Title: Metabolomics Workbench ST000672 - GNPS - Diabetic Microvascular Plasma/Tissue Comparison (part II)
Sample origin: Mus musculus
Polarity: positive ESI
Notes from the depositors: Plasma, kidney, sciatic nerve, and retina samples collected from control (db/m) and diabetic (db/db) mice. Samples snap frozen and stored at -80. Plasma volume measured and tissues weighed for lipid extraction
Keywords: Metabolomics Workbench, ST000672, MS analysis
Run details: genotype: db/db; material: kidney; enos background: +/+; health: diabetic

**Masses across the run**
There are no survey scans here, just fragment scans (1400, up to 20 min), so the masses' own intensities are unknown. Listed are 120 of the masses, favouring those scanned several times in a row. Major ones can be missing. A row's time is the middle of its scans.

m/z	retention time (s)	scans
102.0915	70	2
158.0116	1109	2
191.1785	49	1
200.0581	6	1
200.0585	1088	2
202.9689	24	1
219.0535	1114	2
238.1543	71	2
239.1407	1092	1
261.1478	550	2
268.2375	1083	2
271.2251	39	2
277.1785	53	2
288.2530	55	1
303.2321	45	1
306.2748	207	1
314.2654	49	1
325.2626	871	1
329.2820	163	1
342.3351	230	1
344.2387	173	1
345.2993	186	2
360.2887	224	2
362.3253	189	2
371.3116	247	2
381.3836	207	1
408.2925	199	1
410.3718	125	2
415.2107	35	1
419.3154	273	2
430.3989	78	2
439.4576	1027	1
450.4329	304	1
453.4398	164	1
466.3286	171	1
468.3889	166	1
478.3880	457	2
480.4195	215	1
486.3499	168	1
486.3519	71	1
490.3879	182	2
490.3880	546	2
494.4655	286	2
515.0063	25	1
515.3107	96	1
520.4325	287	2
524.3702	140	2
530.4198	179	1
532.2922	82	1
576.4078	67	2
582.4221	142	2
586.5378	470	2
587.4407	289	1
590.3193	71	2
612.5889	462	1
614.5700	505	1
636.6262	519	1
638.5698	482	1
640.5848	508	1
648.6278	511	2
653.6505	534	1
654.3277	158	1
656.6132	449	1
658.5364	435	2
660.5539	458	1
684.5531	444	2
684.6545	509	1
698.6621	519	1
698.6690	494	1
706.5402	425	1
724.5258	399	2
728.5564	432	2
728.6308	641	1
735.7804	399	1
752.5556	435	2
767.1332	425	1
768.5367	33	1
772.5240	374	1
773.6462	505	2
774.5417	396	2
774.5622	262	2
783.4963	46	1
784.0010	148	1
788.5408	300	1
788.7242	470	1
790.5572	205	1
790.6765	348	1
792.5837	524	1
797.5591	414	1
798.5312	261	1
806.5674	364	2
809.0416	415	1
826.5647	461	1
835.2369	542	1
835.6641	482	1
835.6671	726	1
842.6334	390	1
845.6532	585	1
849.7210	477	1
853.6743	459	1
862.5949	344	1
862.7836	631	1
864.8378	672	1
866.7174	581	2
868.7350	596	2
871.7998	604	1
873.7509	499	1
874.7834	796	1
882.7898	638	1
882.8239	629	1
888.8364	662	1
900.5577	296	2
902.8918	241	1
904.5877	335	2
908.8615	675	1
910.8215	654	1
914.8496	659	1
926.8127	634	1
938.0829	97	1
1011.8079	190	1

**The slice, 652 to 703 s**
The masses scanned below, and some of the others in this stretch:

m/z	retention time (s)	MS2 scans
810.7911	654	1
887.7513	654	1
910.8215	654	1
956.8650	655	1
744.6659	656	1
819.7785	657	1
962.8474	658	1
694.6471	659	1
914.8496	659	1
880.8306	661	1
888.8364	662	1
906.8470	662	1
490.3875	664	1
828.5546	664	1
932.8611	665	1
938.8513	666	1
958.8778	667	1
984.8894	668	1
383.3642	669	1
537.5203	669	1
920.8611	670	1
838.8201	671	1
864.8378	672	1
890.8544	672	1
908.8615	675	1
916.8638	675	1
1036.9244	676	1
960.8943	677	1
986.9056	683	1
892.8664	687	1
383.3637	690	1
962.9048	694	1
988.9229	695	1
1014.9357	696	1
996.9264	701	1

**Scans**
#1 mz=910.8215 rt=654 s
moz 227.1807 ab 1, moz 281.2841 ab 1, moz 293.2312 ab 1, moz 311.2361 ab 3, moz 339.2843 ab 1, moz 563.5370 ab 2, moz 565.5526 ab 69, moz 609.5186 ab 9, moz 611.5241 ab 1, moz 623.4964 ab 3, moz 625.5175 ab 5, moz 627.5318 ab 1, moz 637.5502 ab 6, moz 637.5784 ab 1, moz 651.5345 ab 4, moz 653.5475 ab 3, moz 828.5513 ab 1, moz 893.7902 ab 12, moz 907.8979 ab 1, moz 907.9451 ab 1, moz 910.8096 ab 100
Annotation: C59H108NO5+; most likely C59H104O5 as [M+NH4]+. No structure assigned. (p = 0.96). Likely class: Glycerolipids.
Peak formulas, by exact mass:
893.7902 C59H105O5+ (NH3 lost)
625.5175 C41H69O4+
565.5526 C37H73O3+
311.2361 C22H31O+

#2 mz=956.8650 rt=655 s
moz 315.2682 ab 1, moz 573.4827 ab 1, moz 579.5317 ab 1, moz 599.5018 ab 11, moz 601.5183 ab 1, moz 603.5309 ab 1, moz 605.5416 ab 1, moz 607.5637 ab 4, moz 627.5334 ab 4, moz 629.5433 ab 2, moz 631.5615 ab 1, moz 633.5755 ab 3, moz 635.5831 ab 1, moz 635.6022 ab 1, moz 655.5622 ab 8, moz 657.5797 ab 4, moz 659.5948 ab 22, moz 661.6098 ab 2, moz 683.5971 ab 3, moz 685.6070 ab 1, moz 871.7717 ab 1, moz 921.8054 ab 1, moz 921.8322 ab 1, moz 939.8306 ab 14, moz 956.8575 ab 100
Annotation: The ion is C61H114NO6+. (p = 1.00). Likely class: Glycerolipids.
Peak formulas, by exact mass:
956.8575 C61H114NO6+ (precursor)
871.7717 C56H103O6+ (C5H11N lost)
683.5971 C45H79O4+
661.6098 C43H81O4+
659.5948 C43H79O4+
657.5797 C43H77O4+
655.5622 C43H75O4+
627.5334 C41H71O4+
607.5637 C39H75O4+
601.5183 C39H69O4+
599.5018 C39H67O4+

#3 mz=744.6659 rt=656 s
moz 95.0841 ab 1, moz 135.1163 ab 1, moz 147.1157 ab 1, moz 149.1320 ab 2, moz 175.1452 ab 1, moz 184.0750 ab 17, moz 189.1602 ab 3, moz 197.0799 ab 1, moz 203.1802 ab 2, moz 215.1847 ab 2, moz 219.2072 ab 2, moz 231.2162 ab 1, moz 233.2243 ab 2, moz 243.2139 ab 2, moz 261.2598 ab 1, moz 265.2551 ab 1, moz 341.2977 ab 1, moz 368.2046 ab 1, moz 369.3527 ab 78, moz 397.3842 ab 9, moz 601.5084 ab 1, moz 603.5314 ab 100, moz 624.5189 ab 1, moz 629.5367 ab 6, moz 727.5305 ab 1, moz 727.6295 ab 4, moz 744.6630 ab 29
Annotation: Fragments are those of a cholesteryl ester. Mass fits CE 24:5, C51H82O2, as [M+NH4]+.
Peak formulas, by exact mass:
744.6630 C51H86NO2+ (precursor)
397.3842 C29H49+
369.3527 C27H45+

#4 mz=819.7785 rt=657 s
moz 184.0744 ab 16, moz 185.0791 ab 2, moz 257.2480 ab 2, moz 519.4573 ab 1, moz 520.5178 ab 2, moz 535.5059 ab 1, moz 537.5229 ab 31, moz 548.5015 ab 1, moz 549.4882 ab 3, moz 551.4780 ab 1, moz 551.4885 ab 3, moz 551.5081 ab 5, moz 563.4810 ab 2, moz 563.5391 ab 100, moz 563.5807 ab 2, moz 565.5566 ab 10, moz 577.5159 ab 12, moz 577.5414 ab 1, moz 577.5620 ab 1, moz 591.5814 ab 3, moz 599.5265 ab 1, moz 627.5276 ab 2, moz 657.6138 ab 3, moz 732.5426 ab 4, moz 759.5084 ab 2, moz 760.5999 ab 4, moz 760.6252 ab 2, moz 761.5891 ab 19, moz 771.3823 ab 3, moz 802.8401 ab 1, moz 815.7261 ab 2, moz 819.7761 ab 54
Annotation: C53H103O5+; most likely C53H102O5 as [M+H]+. No structure assigned. (p = 0.91). Likely class: Glycerolipids. This scan alone may not settle the call.
Peak formulas, by exact mass:
819.7761 C53H103O5+ (precursor)
577.5159 C37H69O4+
565.5566 C37H73O3+
563.5391 C37H71O3+
537.5229 C35H69O3+

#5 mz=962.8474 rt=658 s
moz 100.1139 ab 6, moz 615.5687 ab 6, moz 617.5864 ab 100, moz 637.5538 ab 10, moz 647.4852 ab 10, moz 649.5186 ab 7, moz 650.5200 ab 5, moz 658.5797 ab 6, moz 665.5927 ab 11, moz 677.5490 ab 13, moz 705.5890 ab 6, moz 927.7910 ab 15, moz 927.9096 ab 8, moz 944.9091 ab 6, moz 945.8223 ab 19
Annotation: C63H112NO5+; most likely C63H108O5 as [M+NH4]+. No structure assigned. (p = 0.99). Likely class: Glycerolipids.
Peak formulas, by exact mass:
945.8223 C63H109O5+ (NH3 lost)
677.5490 C45H73O4+
658.5797 C42H76NO4+
649.5186 C43H69O4+
637.5538 C43H73O3+
617.5864 C41H77O3+
615.5687 C41H75O3+

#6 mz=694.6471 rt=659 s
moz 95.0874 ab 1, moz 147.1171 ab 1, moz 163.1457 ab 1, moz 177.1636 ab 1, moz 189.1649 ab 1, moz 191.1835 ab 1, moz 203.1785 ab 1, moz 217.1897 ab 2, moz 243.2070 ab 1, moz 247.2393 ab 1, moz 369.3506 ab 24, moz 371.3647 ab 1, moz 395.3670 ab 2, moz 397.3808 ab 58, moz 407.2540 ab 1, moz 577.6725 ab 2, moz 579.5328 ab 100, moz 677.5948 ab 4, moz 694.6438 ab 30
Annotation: Tentative composition C47H84NO2+. This scan alone may not settle the call.

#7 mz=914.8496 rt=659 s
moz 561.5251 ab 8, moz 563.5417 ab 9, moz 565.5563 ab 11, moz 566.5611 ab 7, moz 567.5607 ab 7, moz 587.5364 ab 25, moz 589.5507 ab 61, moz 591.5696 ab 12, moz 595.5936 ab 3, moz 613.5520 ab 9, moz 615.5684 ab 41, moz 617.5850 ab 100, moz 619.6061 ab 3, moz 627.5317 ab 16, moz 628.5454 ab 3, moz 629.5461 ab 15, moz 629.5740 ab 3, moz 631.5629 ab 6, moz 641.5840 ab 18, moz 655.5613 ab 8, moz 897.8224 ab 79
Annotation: C59H112NO5+; most likely C59H108O5 as [M+NH4]+. No structure assigned. (p = 0.89). Likely class: Glycerolipids.
Peak formulas, by exact mass:
897.8224 C59H109O5+ (NH3 lost)
641.5840 C43H77O3+
631.5629 C41H75O4+
617.5850 C41H77O3+
615.5684 C41H75O3+
613.5520 C41H73O3+
591.5696 C39H75O3+
587.5364 C39H71O3+
565.5563 C37H73O3+
563.5417 C37H71O3+
561.5251 C37H69O3+

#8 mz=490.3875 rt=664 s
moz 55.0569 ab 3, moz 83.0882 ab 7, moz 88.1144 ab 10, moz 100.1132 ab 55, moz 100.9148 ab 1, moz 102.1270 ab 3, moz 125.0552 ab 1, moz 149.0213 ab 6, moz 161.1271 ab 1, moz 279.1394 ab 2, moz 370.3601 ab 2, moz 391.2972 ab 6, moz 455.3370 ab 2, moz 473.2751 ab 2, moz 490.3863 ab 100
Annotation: Low-mass fragments fit 100.1132 C6H14N+. Formula candidates: C30H52NO4+ 0.47.

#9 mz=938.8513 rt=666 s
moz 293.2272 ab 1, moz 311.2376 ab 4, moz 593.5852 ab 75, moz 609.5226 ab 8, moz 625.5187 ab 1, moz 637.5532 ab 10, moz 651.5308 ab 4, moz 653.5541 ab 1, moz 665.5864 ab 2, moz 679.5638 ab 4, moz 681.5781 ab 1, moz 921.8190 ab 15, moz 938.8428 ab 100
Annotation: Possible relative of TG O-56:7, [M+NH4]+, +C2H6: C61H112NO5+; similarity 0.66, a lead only.

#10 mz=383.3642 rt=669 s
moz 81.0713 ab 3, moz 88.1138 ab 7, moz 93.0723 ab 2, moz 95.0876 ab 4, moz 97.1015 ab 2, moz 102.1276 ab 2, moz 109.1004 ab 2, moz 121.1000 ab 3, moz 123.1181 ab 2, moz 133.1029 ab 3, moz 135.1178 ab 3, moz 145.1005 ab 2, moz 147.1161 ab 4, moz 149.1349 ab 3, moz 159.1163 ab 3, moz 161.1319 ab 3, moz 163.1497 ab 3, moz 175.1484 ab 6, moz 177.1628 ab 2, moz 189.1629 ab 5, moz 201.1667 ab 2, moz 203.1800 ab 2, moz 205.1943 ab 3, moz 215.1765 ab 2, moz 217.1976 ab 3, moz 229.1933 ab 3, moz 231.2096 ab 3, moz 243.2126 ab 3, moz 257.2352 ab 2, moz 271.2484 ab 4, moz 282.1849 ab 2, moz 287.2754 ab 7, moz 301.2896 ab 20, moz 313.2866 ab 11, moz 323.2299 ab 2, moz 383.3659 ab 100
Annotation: The ion is C28H47+. (p = 0.95).
Peak formulas, by exact mass:
383.3659 C28H47+ (precursor)
301.2896 C22H37+ (C6H10 lost)
287.2754 C21H35+ (C7H12 lost)
243.2126 C18H27+
231.2096 C17H27+
205.1943 C15H25+
203.1800 C15H23+
189.1629 C14H21+
177.1628 C13H21+
175.1484 C13H19+
161.1319 C12H17+
159.1163 C12H15+
147.1161 C11H15+
145.1005 C11H13+
135.1178 C10H15+
109.1004 C8H13+
97.1015 C7H13+

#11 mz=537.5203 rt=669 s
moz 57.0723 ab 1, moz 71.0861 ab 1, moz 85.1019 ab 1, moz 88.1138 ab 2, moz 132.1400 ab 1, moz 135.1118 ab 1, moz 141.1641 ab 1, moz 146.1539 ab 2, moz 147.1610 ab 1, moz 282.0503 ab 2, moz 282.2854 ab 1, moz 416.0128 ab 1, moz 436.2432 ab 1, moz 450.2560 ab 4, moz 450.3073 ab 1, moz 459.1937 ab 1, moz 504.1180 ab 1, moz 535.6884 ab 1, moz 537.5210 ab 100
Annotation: Low-mass fragments fit 147.1610 C6H19N4+, 146.1539 C8H20NO+, 141.1641 C10H21+, 135.1118 C5H15N2O2+, 85.1019 C6H13+, 71.0861 C5H11+.

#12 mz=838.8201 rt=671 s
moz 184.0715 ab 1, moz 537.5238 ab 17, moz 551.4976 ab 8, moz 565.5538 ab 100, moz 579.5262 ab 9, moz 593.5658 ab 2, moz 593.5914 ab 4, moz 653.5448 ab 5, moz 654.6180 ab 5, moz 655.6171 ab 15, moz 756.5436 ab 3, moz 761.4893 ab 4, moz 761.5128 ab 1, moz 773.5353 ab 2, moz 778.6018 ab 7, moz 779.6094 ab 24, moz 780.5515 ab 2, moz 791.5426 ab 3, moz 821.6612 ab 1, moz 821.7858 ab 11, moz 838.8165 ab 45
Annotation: Tentative composition C53H108NO5+.
Peak formulas, by exact mass:
838.8165 C53H108NO5+ (precursor)
593.5914 C39H77O3+
565.5538 C37H73O3+
537.5238 C35H69O3+

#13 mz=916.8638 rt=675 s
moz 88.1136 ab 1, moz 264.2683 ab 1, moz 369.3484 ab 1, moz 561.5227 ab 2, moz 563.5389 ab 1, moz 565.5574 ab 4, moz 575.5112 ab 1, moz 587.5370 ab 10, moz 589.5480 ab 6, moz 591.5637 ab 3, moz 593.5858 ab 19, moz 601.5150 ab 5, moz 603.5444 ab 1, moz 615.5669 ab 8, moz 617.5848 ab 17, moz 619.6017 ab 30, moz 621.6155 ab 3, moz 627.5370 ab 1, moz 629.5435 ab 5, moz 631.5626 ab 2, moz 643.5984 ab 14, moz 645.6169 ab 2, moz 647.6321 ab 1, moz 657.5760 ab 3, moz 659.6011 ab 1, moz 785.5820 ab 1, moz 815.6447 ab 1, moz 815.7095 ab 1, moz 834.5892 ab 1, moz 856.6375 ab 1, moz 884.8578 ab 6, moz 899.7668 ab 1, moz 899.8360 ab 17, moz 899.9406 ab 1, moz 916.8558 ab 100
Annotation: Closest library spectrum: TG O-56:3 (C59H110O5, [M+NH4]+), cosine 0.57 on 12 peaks; too weak to name it.

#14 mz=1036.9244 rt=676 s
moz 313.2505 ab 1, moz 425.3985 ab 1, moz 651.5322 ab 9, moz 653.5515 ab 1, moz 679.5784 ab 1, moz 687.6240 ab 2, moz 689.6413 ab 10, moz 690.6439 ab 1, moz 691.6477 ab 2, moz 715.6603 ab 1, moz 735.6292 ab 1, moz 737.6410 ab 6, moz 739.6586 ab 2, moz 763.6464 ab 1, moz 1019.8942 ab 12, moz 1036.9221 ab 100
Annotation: C67H122NO6+; most likely C67H118O6 as [M+NH4]+. No structure assigned. (p = 0.93). Likely class: Glycerolipids.
Peak formulas, by exact mass:
1036.9221 C67H122NO6+ (precursor)
1019.8942 C67H119O6+ (NH3 lost)
739.6586 C49H87O4+
737.6410 C49H85O4+
735.6292 C49H83O4+
715.6603 C47H87O4+
689.6413 C45H85O4+
653.5515 C43H73O4+
651.5322 C43H71O4+
425.3985 C27H53O3+

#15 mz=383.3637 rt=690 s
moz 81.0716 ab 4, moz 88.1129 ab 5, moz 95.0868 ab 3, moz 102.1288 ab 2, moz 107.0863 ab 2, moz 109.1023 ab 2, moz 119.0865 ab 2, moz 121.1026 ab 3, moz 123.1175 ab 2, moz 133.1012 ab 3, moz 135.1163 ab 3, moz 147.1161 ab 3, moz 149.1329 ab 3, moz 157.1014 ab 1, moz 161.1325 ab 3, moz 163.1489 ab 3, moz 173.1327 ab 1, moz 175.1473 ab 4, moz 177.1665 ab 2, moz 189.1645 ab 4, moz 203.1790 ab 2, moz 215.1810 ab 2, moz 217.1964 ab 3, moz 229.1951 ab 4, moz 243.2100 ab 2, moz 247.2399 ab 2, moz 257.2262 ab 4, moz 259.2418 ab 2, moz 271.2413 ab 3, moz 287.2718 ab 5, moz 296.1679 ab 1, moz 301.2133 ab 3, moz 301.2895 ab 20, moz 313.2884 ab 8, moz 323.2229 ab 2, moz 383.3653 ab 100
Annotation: The ion is C28H47+. (p = 0.95).
Peak formulas, by exact mass:
383.3653 C28H47+ (precursor)
313.2884 C23H37+ (C5H10 lost)
301.2895 C22H37+ (C6H10 lost)
287.2718 C21H35+ (C7H12 lost)
271.2413 C20H31+
259.2418 C19H31+
257.2262 C19H29+
243.2100 C18H27+
229.1951 C17H25+
217.1964 C16H25+
215.1810 C16H23+
203.1790 C15H23+
189.1645 C14H21+
175.1473 C13H19+
173.1327 C13H17+
163.1489 C12H19+
161.1325 C12H17+
157.1014 C12H13+
149.1329 C11H17+
147.1161 C11H15+
135.1163 C10H15+
133.1012 C10H13+
123.1175 C9H15+
119.0865 C9H11+
109.1023 C8H13+
107.0863 C8H11+

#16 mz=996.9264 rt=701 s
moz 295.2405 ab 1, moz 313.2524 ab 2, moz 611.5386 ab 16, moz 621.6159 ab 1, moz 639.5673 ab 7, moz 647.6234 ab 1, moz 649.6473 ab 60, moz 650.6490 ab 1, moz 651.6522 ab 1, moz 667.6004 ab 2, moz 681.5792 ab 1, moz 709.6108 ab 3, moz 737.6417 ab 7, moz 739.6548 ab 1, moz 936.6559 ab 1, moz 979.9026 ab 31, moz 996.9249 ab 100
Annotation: Neutral losses: NH3 to 979.9026. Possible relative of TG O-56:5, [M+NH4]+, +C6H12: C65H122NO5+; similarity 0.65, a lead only.

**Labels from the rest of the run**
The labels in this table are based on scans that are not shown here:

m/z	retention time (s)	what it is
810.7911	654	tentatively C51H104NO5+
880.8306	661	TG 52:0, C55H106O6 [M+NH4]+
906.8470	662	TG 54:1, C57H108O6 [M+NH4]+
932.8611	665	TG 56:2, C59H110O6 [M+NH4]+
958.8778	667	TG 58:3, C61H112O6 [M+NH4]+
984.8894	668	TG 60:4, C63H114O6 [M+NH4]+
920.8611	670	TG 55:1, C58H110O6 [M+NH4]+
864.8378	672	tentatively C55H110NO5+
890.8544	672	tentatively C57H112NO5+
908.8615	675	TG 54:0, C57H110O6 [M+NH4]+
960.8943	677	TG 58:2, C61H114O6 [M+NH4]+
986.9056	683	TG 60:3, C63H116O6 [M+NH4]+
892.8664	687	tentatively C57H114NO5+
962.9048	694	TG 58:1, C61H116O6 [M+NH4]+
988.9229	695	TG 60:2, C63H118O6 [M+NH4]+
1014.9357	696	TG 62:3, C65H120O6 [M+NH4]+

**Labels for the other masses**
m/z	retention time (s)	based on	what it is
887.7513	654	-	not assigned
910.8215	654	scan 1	probably C59H104O5 [M+NH4]+
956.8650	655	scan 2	C61H114NO6+
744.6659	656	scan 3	CE 24:5, C51H82O2 [M+NH4]+
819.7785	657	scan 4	probably C53H102O5 [M+H]+
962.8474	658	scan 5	probably C63H108O5 [M+NH4]+
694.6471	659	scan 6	tentatively C47H84NO2+
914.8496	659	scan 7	probably C59H108O5 [M+NH4]+
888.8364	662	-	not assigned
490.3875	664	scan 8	not assigned
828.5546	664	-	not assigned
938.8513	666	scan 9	not assigned
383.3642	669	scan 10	C28H47+
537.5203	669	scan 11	not assigned
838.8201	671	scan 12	tentatively C53H108NO5+
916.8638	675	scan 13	not assigned
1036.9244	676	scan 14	probably C67H118O6 [M+NH4]+
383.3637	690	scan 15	C28H47+
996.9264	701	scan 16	not assigned